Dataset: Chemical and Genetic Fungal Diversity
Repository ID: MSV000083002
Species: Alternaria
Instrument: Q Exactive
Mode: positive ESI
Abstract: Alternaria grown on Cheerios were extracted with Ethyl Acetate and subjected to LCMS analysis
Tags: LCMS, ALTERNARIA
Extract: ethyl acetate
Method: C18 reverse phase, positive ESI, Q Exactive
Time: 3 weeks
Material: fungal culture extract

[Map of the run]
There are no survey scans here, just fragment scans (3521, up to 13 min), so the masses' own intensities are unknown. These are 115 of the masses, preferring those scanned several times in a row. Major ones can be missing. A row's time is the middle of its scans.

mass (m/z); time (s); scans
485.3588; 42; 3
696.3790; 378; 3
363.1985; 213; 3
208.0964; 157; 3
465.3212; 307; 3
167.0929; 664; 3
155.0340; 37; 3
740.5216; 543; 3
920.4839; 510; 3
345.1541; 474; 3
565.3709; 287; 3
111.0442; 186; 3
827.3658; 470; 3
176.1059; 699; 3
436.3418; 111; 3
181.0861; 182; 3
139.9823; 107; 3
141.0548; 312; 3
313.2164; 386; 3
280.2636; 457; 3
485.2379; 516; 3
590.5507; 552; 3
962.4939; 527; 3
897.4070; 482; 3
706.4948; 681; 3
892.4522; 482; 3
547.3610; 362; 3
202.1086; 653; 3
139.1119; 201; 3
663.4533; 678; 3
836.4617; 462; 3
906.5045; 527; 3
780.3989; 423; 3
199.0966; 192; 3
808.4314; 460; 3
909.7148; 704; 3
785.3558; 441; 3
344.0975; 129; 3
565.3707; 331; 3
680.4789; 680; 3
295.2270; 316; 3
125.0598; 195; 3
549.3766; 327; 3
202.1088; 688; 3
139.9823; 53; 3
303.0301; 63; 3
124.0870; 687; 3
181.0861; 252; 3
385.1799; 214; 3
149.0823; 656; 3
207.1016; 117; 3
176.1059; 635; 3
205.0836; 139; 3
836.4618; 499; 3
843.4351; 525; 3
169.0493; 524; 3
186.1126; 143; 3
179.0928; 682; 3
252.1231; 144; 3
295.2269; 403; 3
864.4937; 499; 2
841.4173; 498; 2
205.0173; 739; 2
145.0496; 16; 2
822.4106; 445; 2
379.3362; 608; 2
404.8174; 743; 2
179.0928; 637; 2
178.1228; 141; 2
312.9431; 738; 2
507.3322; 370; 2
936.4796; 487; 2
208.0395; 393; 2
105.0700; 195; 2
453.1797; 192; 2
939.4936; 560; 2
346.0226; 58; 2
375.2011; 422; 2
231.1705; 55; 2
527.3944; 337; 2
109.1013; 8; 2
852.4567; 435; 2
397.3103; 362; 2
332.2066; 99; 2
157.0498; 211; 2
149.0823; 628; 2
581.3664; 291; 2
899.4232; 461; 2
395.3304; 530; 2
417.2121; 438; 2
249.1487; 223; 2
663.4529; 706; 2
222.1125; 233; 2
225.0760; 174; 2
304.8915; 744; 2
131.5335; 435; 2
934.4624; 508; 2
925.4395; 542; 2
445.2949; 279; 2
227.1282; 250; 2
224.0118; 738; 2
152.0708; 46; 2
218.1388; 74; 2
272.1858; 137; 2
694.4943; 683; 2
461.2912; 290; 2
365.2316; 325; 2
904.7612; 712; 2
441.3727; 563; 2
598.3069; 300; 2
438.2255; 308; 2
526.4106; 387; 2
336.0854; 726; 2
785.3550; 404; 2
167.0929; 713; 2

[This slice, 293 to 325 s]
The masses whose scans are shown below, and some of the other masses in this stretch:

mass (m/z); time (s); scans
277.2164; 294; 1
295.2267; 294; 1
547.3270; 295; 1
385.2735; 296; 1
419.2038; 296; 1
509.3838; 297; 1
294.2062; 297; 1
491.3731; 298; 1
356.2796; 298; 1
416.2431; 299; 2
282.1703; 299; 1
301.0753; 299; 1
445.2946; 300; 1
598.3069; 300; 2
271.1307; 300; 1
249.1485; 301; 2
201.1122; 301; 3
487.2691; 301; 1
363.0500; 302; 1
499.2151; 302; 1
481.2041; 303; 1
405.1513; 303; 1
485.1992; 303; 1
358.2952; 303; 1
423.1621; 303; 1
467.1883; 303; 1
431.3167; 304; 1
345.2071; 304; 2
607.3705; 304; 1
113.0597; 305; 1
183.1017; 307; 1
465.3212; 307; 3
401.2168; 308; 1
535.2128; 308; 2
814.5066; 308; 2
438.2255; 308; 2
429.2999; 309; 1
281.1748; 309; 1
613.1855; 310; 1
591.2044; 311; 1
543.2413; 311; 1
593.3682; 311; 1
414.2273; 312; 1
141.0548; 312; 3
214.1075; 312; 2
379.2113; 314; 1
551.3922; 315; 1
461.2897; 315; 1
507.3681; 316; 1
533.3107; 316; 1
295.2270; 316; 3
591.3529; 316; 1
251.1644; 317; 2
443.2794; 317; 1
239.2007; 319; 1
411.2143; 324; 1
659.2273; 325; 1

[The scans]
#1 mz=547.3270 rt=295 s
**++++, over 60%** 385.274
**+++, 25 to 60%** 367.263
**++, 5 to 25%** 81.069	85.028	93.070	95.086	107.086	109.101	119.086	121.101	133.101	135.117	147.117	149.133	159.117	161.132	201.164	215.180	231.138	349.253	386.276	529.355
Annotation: Ion C31H47O8+, likely [M+H]+ of C31H46O8; structure open. Confidence 0.85.
Annotated peaks: 385.274 = C25H37O3+; 367.263 = C25H35O2+; 349.253 = C25H33O+; 231.138 = C15H19O2+; 215.180 = C16H23+; 201.164 = C15H21+; 161.132 = C12H17+; 159.117 = C12H15+; 149.133 = C11H17+; 147.117 = C11H15+; 135.117 = C10H15+; 133.101 = C10H13+; 121.101 = C9H13+; 119.086 = C9H11+; 109.101 = C8H13+; 107.086 = C8H11+; 95.086 = C7H11+; 93.070 = C7H9+; 85.028 = C4H5O2+; 81.069 = C6H9+

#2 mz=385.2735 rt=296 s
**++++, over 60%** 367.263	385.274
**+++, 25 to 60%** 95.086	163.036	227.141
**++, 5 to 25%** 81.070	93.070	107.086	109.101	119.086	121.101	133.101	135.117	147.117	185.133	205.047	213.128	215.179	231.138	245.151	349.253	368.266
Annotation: [M+H-H2O]+ of C25H38O4; best candidate, uncertain: terpestacin, CC1=CCC2(C)C(=O)C(O)=C(C(C)CO)C2CC=C(C)C(O)CCC(C)=CCC1. Confidence 0.58.
Annotated peaks: 385.274 = C25H37O3+ (precursor); 367.263 = C25H35O2+ (H2O lost); 349.253 = C25H33O+ (2 H2O lost); 231.138 = C15H19O2+; 215.179 = C16H23+; 213.128 = C15H17O+; 185.133 = C14H17+; 147.117 = C11H15+; 135.117 = C10H15+; 133.101 = C10H13+; 121.101 = C9H13+; 119.086 = C9H11+; 109.101 = C8H13+; 107.086 = C8H11+; 95.086 = C7H11+; 93.070 = C7H9+; 81.070 = C6H9+
Chance of each structure: terpestacin, CC1=CCC2(C)C(=O)C(O)=C(C(C)CO)C2CC=C(C)C(O)CCC(C)=CCC1 as [M+H-H2O]+ 0.58; C=C(C)C1CCC2(C)CCC3(C)CC4C(C(=O)C(O)C4C)C(C=O)=CCC3C12 as [M+H]+ 0.03; other 0.39

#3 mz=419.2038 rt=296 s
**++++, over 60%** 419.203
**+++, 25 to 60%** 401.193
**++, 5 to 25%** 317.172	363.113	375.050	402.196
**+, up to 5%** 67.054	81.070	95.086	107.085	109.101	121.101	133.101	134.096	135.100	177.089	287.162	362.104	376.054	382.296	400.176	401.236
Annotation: Ion C21H32NaO7+, likely [M+Na]+ of C21H32O7; structure open. Confidence 0.72.
Annotated peaks: 419.203 = C21H32NaO7+ (precursor); 401.193 = C21H30NaO6+ (H2O lost); 317.172 = C17H26NaO4+; 177.089 = C9H14NaO2+; 121.101 = C9H13+; 109.101 = C8H13+; 95.086 = C7H11+; 81.070 = C6H9+; 67.054 = C5H7+

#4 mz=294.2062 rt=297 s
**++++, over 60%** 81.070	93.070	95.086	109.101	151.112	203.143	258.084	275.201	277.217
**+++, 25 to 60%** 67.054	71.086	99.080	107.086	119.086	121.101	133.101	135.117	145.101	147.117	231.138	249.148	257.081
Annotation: Tentative composition C17H28NO3+. This scan alone may not settle the call. Confidence 0.85.
Annotated peaks: 249.148 = C15H21O3+ (C2H7N lost); 231.138 = C15H19O2+; 203.143 = C14H19O+ (C3H9NO2 lost); 151.112 = C10H15O+; 147.117 = C11H15+; 145.101 = C11H13+; 135.117 = C10H15+; 133.101 = C10H13+; 121.101 = C9H13+; 119.086 = C9H11+; 109.101 = C8H13+; 107.086 = C8H11+; 99.080 = C6H11O+; 95.086 = C7H11+; 93.070 = C7H9+; 81.070 = C6H9+; 71.086 = C5H11+; 67.054 = C5H7+

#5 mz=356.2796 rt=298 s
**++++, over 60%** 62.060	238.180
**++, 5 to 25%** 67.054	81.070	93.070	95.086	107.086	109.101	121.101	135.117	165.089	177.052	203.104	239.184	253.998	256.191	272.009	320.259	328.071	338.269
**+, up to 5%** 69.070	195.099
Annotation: Ion C20H38NO4+, likely [M+H]+ of C20H37NO4; structure open. Confidence 0.90. Class: Organonitrogen compounds.
Annotated peaks: 338.269 = C20H36NO3+ (H2O lost); 320.259 = C20H34NO2+ (2 H2O lost); 256.191 = C14H26NO3+; 238.180 = C14H24NO2+; 135.117 = C10H15+; 121.101 = C9H13+; 109.101 = C8H13+; 107.086 = C8H11+; 95.086 = C7H11+; 93.070 = C7H9+; 81.070 = C6H9+; 69.070 = C5H9+; 67.054 = C5H7+; 62.060 = C2H8NO+

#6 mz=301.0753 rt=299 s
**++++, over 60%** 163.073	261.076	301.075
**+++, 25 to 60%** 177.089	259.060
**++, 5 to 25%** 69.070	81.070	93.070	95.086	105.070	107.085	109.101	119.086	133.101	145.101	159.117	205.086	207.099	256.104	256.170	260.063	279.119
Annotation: Tentative composition C18H15NaOP+. Another ion of the same compound would help confirm this.

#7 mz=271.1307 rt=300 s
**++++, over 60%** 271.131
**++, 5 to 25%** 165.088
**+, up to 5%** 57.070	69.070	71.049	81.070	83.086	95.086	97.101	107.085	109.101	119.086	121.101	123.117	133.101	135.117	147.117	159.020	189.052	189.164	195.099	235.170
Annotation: Tentative composition C15H20NaO3+. Confidence 0.83.
Annotated peaks: 271.131 = C15H20NaO3+ (precursor); 195.099 = C9H16NaO3+ (C6H4 lost); 189.052 = C9H10NaO3+ (C6H10 lost); 165.088 = C8H14NaO2+; 147.117 = C11H15+; 135.117 = C10H15+; 133.101 = C10H13+; 123.117 = C9H15+; 121.101 = C9H13+; 119.086 = C9H11+; 109.101 = C8H13+; 107.085 = C8H11+; 97.101 = C7H13+; 95.086 = C7H11+; 83.086 = C6H11+; 81.070 = C6H9+; 71.049 = C4H7O+; 69.070 = C5H9+; 57.070 = C4H9+

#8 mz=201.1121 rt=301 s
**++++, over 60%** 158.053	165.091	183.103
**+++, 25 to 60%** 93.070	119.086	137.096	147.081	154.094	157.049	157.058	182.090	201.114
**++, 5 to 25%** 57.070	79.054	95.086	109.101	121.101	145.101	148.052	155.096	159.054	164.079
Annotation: Ion C10H17O4+, likely [M+H]+ of C10H16O4; structure open. Confidence 0.93.
Annotated peaks: 201.114 = C10H17O4+ (precursor); 183.103 = C10H15O3+ (H2O lost); 165.091 = C10H13O2+ (2 H2O lost); 157.049 = C7H9O4+ (C3H8 lost); 147.081 = C10H11O+ (3 H2O lost); 137.096 = C9H13O+ (CH2O2 + H2O lost); 121.101 = C9H13+ (CH4O4 lost); 119.086 = C9H11+; 109.101 = C8H13+ (C2H4O4 lost); 95.086 = C7H11+; 93.070 = C7H9+; 79.054 = C6H7+; 57.070 = C4H9+

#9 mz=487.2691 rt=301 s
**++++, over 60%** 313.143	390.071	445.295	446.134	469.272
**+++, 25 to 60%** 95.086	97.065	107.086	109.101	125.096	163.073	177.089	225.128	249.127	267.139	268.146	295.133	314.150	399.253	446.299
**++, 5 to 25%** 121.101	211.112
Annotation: Tentative composition C28H39O7+. Confidence 0.78.
Annotated peaks: 399.253 = C25H35O4+ (C3H4O3 lost); 313.143 = C19H21O4+; 295.133 = C19H19O3+; 268.146 = C18H20O2+•; 249.127 = C18H17O+; 225.128 = C16H17O+; 211.112 = C15H15O+; 125.096 = C8H13O+; 121.101 = C9H13+; 109.101 = C8H13+; 107.086 = C8H11+; 97.065 = C6H9O+; 95.086 = C7H11+

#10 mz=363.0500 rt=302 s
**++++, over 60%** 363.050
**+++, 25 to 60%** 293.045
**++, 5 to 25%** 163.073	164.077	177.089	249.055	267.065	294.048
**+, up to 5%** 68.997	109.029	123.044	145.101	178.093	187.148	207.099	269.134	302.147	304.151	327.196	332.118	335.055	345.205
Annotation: By mass alone: 123.044 C7H7O2+, 109.029 C6H5O2+.

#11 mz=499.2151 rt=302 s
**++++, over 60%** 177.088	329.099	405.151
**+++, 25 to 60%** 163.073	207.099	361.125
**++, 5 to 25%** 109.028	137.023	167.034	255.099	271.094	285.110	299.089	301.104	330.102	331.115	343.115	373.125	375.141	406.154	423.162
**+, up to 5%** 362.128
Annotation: By mass alone: 109.028 C6H5O2+.

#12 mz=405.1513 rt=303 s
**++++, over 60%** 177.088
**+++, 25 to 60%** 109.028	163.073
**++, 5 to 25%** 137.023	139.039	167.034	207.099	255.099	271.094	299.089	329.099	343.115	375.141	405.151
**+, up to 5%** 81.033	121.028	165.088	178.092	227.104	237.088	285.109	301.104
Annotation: Formula candidates: C19H26NaO8+ 0.19. By mass alone: 139.039 C7H7O3+, 109.028 C6H5O2+.

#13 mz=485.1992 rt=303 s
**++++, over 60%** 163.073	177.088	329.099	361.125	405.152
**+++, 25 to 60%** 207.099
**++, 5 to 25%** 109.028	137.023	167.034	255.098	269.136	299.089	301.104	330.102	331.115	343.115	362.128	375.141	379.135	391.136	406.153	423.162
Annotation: By mass alone: 109.028 C6H5O2+.

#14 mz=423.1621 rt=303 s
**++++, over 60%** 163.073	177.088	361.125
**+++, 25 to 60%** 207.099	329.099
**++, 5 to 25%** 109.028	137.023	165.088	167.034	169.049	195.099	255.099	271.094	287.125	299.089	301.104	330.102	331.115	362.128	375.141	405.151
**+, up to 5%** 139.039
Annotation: Formula candidates: C19H28NaO9+ 0.28. By mass alone: 169.049 C8H9O4+, 109.028 C6H5O2+.

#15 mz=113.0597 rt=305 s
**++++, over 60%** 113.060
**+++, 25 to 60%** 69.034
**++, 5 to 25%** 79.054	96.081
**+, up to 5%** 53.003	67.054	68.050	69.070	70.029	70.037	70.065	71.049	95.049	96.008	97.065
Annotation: Ion formula C6H9O2+; adduct and structure open. Confidence 1.00.
Annotated peaks: 113.060 = C6H9O2+ (precursor); 69.070 = C5H9+ (CO2 lost); 69.034 = C4H5O+ (C2H4O lost); 67.054 = C5H7+ (CH2O2 lost)
Chance of each structure for C6H10O3 [M+H-H2O]+: (Hydroxyethyl)methacrylate, C=C(C)C(=O)OCCO 0.39; other 0.61

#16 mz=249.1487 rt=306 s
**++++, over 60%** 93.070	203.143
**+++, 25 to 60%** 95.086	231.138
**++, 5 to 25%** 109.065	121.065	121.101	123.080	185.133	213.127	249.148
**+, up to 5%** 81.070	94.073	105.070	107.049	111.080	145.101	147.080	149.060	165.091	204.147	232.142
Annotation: Ion C15H21O3+, likely [M+H]+ of C15H20O3; structure open. Confidence 0.83. Class: Prenol lipids.
Annotated peaks: 249.148 = C15H21O3+ (precursor); 231.138 = C15H19O2+ (H2O lost); 213.127 = C15H17O+ (2 H2O lost); 203.143 = C14H19O+ (CH2O2 lost); 185.133 = C14H17+ (CH2O2 + H2O lost); 165.091 = C10H13O2+ (C5H8O lost); 123.080 = C8H11O+; 121.101 = C9H13+; 121.065 = C8H9O+; 109.065 = C7H9O+; 95.086 = C7H11+; 93.070 = C7H9+; 81.070 = C6H9+

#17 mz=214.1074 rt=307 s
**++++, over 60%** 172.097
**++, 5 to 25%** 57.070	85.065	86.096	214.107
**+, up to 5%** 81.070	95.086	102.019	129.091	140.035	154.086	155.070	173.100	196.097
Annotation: Ion formula C10H16NO4+; adduct and structure open. Confidence 1.00.
Annotated peaks: 214.107 = C10H16NO4+ (precursor); 196.097 = C10H14NO3+ (H2O lost); 172.097 = C8H14NO3+ (C2H2O lost); 86.096 = C5H12N+; 85.065 = C5H9O+; 57.070 = C4H9+

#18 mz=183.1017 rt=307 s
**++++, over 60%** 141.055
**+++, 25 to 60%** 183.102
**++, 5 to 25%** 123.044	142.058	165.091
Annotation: Ion C10H15O3+, likely [M+H]+ of C10H14O3; structure open. Confidence 0.97.
Annotated peaks: 183.102 = C10H15O3+ (precursor); 165.091 = C10H13O2+ (H2O lost); 141.055 = C7H9O3+ (C3H6 lost); 123.044 = C7H7O2+ (C3H8O lost)
Chance of each structure for C10H14O3 [M+H]+: CC1CCC2=C(CC(O)CC2=O)O1 (in silico) 0.06; CC1CCC2=C(O1)C(O)CCC2=O (in silico) 0.06; CC(C)C1CC2=C(OCCO2)C1=O 0.03; Phomopone A, CC1CCC2=C(CCC(O)C2=O)O1 0.03; CC1CC(O)C2=C(CCCC2=O)O1 (in silico) 0.03; other 0.79

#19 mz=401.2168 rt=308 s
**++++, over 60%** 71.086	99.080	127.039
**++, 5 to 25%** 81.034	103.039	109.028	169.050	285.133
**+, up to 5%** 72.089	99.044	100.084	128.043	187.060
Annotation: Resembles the [M+H-H2O]+ spectrum of Acyl-sugar G3:18:0(6,7,5) (CCC(C)CCC(=O)OC1C(CO)OC(OC(=O)CC(C)C)C(O)C1OC(=O)CCC(C)C, m/z 457.2796); the precursor differs by -C4H8. 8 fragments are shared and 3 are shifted. Ion formula C20H33O8+. The formula is firmer than the structure.
Annotated peaks: 285.133 = C14H21O6+; 187.060 = C8H11O5+; 169.050 = C8H9O4+; 127.039 = C6H7O3+; 109.028 = C6H5O2+; 99.080 = C6H11O+; 99.044 = C5H7O2+

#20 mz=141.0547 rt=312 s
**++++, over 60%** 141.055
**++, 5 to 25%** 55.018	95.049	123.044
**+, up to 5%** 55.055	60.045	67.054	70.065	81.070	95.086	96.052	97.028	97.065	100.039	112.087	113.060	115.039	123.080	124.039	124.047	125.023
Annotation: Ion C7H9O3+, likely [M+H]+ of C7H8O3; structure open. Confidence 0.97.
Annotated peaks: 141.055 = C7H9O3+ (precursor); 123.044 = C7H7O2+ (H2O lost); 115.039 = C5H7O3+ (C2H2 lost); 97.065 = C6H9O+ (CO2 lost); 97.028 = C5H5O2+ (C2H4O lost); 95.049 = C6H7O+ (CH2O2 lost); 67.054 = C5H7+ (C2H2O3 lost); 55.055 = C4H7+ (C3H2O3 lost); 55.018 = C3H3O+ (C4H6O2 lost)

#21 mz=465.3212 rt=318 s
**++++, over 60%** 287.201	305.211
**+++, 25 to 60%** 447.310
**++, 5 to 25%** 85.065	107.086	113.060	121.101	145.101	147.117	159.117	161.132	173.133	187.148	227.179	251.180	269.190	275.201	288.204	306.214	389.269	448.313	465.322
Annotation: Ion formula C27H45O6+; adduct and structure open. Confidence 1.00. Class: Steroids and steroid derivatives.
Annotated peaks: 465.322 = C27H45O6+ (precursor); 447.310 = C27H43O5+ (H2O lost); 389.269 = C24H37O4+ (C3H8O2 lost); 305.211 = C19H29O3+; 287.201 = C19H27O2+; 275.201 = C18H27O2+; 251.180 = C19H23+; 227.179 = C17H23+; 187.148 = C14H19+; 173.133 = C13H17+; 161.132 = C12H17+; 159.117 = C12H15+; 147.117 = C11H15+; 145.101 = C11H13+; 121.101 = C9H13+; 113.060 = C6H9O2+; 107.086 = C8H11+; 85.065 = C5H9O+

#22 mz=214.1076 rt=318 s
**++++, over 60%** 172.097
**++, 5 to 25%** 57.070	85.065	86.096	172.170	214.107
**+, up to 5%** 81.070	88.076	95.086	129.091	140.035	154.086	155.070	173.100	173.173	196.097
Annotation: Ion formula C10H16NO4+; adduct and structure open. May be an in-source fragment. Confidence 1.00.
Annotated peaks: 214.107 = C10H16NO4+ (precursor); 196.097 = C10H14NO3+ (H2O lost); 172.097 = C8H14NO3+ (C2H2O lost); 86.096 = C5H12N+; 85.065 = C5H9O+; 57.070 = C4H9+

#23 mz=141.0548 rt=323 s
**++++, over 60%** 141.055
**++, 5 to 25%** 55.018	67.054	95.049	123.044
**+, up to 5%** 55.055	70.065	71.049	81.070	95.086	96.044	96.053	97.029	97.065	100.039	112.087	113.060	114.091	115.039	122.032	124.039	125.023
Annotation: Ion formula C7H9O3+; adduct and structure open. Confidence 1.00.
Annotated peaks: 141.055 = C7H9O3+ (precursor); 125.023 = C6H5O3+ (CH4 lost); 123.044 = C7H7O2+ (H2O lost); 115.039 = C5H7O3+ (C2H2 lost); 113.060 = C6H9O2+ (CO lost); 97.065 = C6H9O+ (CO2 lost); 97.029 = C5H5O2+ (C2H4O lost); 95.049 = C6H7O+ (CH2O2 lost); 71.049 = C4H7O+ (C3H2O2 lost); 67.054 = C5H7+ (C2H2O3 lost); 55.055 = C4H7+ (C3H2O3 lost); 55.018 = C3H3O+ (C4H6O2 lost)

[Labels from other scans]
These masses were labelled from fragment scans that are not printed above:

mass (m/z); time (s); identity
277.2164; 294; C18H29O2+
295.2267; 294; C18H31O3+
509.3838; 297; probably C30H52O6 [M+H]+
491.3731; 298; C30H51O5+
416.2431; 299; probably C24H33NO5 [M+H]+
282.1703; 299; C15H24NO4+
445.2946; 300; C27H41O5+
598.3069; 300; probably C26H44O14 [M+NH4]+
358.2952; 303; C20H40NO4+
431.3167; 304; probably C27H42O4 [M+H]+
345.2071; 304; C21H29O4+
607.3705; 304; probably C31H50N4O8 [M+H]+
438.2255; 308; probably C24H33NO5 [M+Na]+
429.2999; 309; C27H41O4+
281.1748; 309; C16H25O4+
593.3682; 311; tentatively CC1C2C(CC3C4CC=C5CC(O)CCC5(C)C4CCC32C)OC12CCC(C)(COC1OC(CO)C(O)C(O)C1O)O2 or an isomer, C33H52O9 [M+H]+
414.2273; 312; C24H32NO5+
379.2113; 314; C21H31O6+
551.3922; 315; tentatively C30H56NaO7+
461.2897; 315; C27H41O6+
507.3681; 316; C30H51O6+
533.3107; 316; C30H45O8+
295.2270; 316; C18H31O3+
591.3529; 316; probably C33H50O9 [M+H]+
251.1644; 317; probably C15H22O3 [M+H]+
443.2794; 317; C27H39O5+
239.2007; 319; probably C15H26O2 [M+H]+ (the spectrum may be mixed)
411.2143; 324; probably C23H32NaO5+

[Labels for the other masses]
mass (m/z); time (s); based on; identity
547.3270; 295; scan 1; probably C31H46O8 [M+H]+
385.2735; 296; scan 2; tentatively terpestacin, C25H38O4 [M+H-H2O]+
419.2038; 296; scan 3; probably C21H32O7 [M+Na]+
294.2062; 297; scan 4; tentatively C17H28NO3+
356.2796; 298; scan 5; probably C20H37NO4 [M+H]+
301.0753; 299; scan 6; tentatively C18H15NaOP+
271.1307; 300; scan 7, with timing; probably [M+Na]+ of the molecule that gives 249.1485 (C15H20O3)
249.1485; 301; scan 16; probably C15H20O3 [M+H]+
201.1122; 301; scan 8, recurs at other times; probably C10H16O4 [M+H]+ (perhaps background, or a peak's tail)
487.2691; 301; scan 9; tentatively C28H39O7+
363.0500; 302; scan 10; unassigned
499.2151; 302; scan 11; unassigned
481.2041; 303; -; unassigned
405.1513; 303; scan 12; unassigned
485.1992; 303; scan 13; unassigned
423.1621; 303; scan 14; unassigned
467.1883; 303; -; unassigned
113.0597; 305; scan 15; C6H9O2+
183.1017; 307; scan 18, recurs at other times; probably C10H14O3 [M+H]+ (perhaps background, or a peak's tail)
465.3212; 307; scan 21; C27H45O6+
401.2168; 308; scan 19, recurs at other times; C20H33O8+ (perhaps background, or a peak's tail)
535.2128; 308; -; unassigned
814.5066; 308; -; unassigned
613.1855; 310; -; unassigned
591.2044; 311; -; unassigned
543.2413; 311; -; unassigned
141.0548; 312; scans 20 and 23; probably C7H8O3 [M+H]+
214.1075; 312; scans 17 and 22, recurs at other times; C10H16NO4+ (perhaps background, or a peak's tail)
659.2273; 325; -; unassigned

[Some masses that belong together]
- At 301 s, 2 masses probably come from one molecule, C15H20O3: 249.1485 [M+H]+ and 271.1307 [M+Na]+.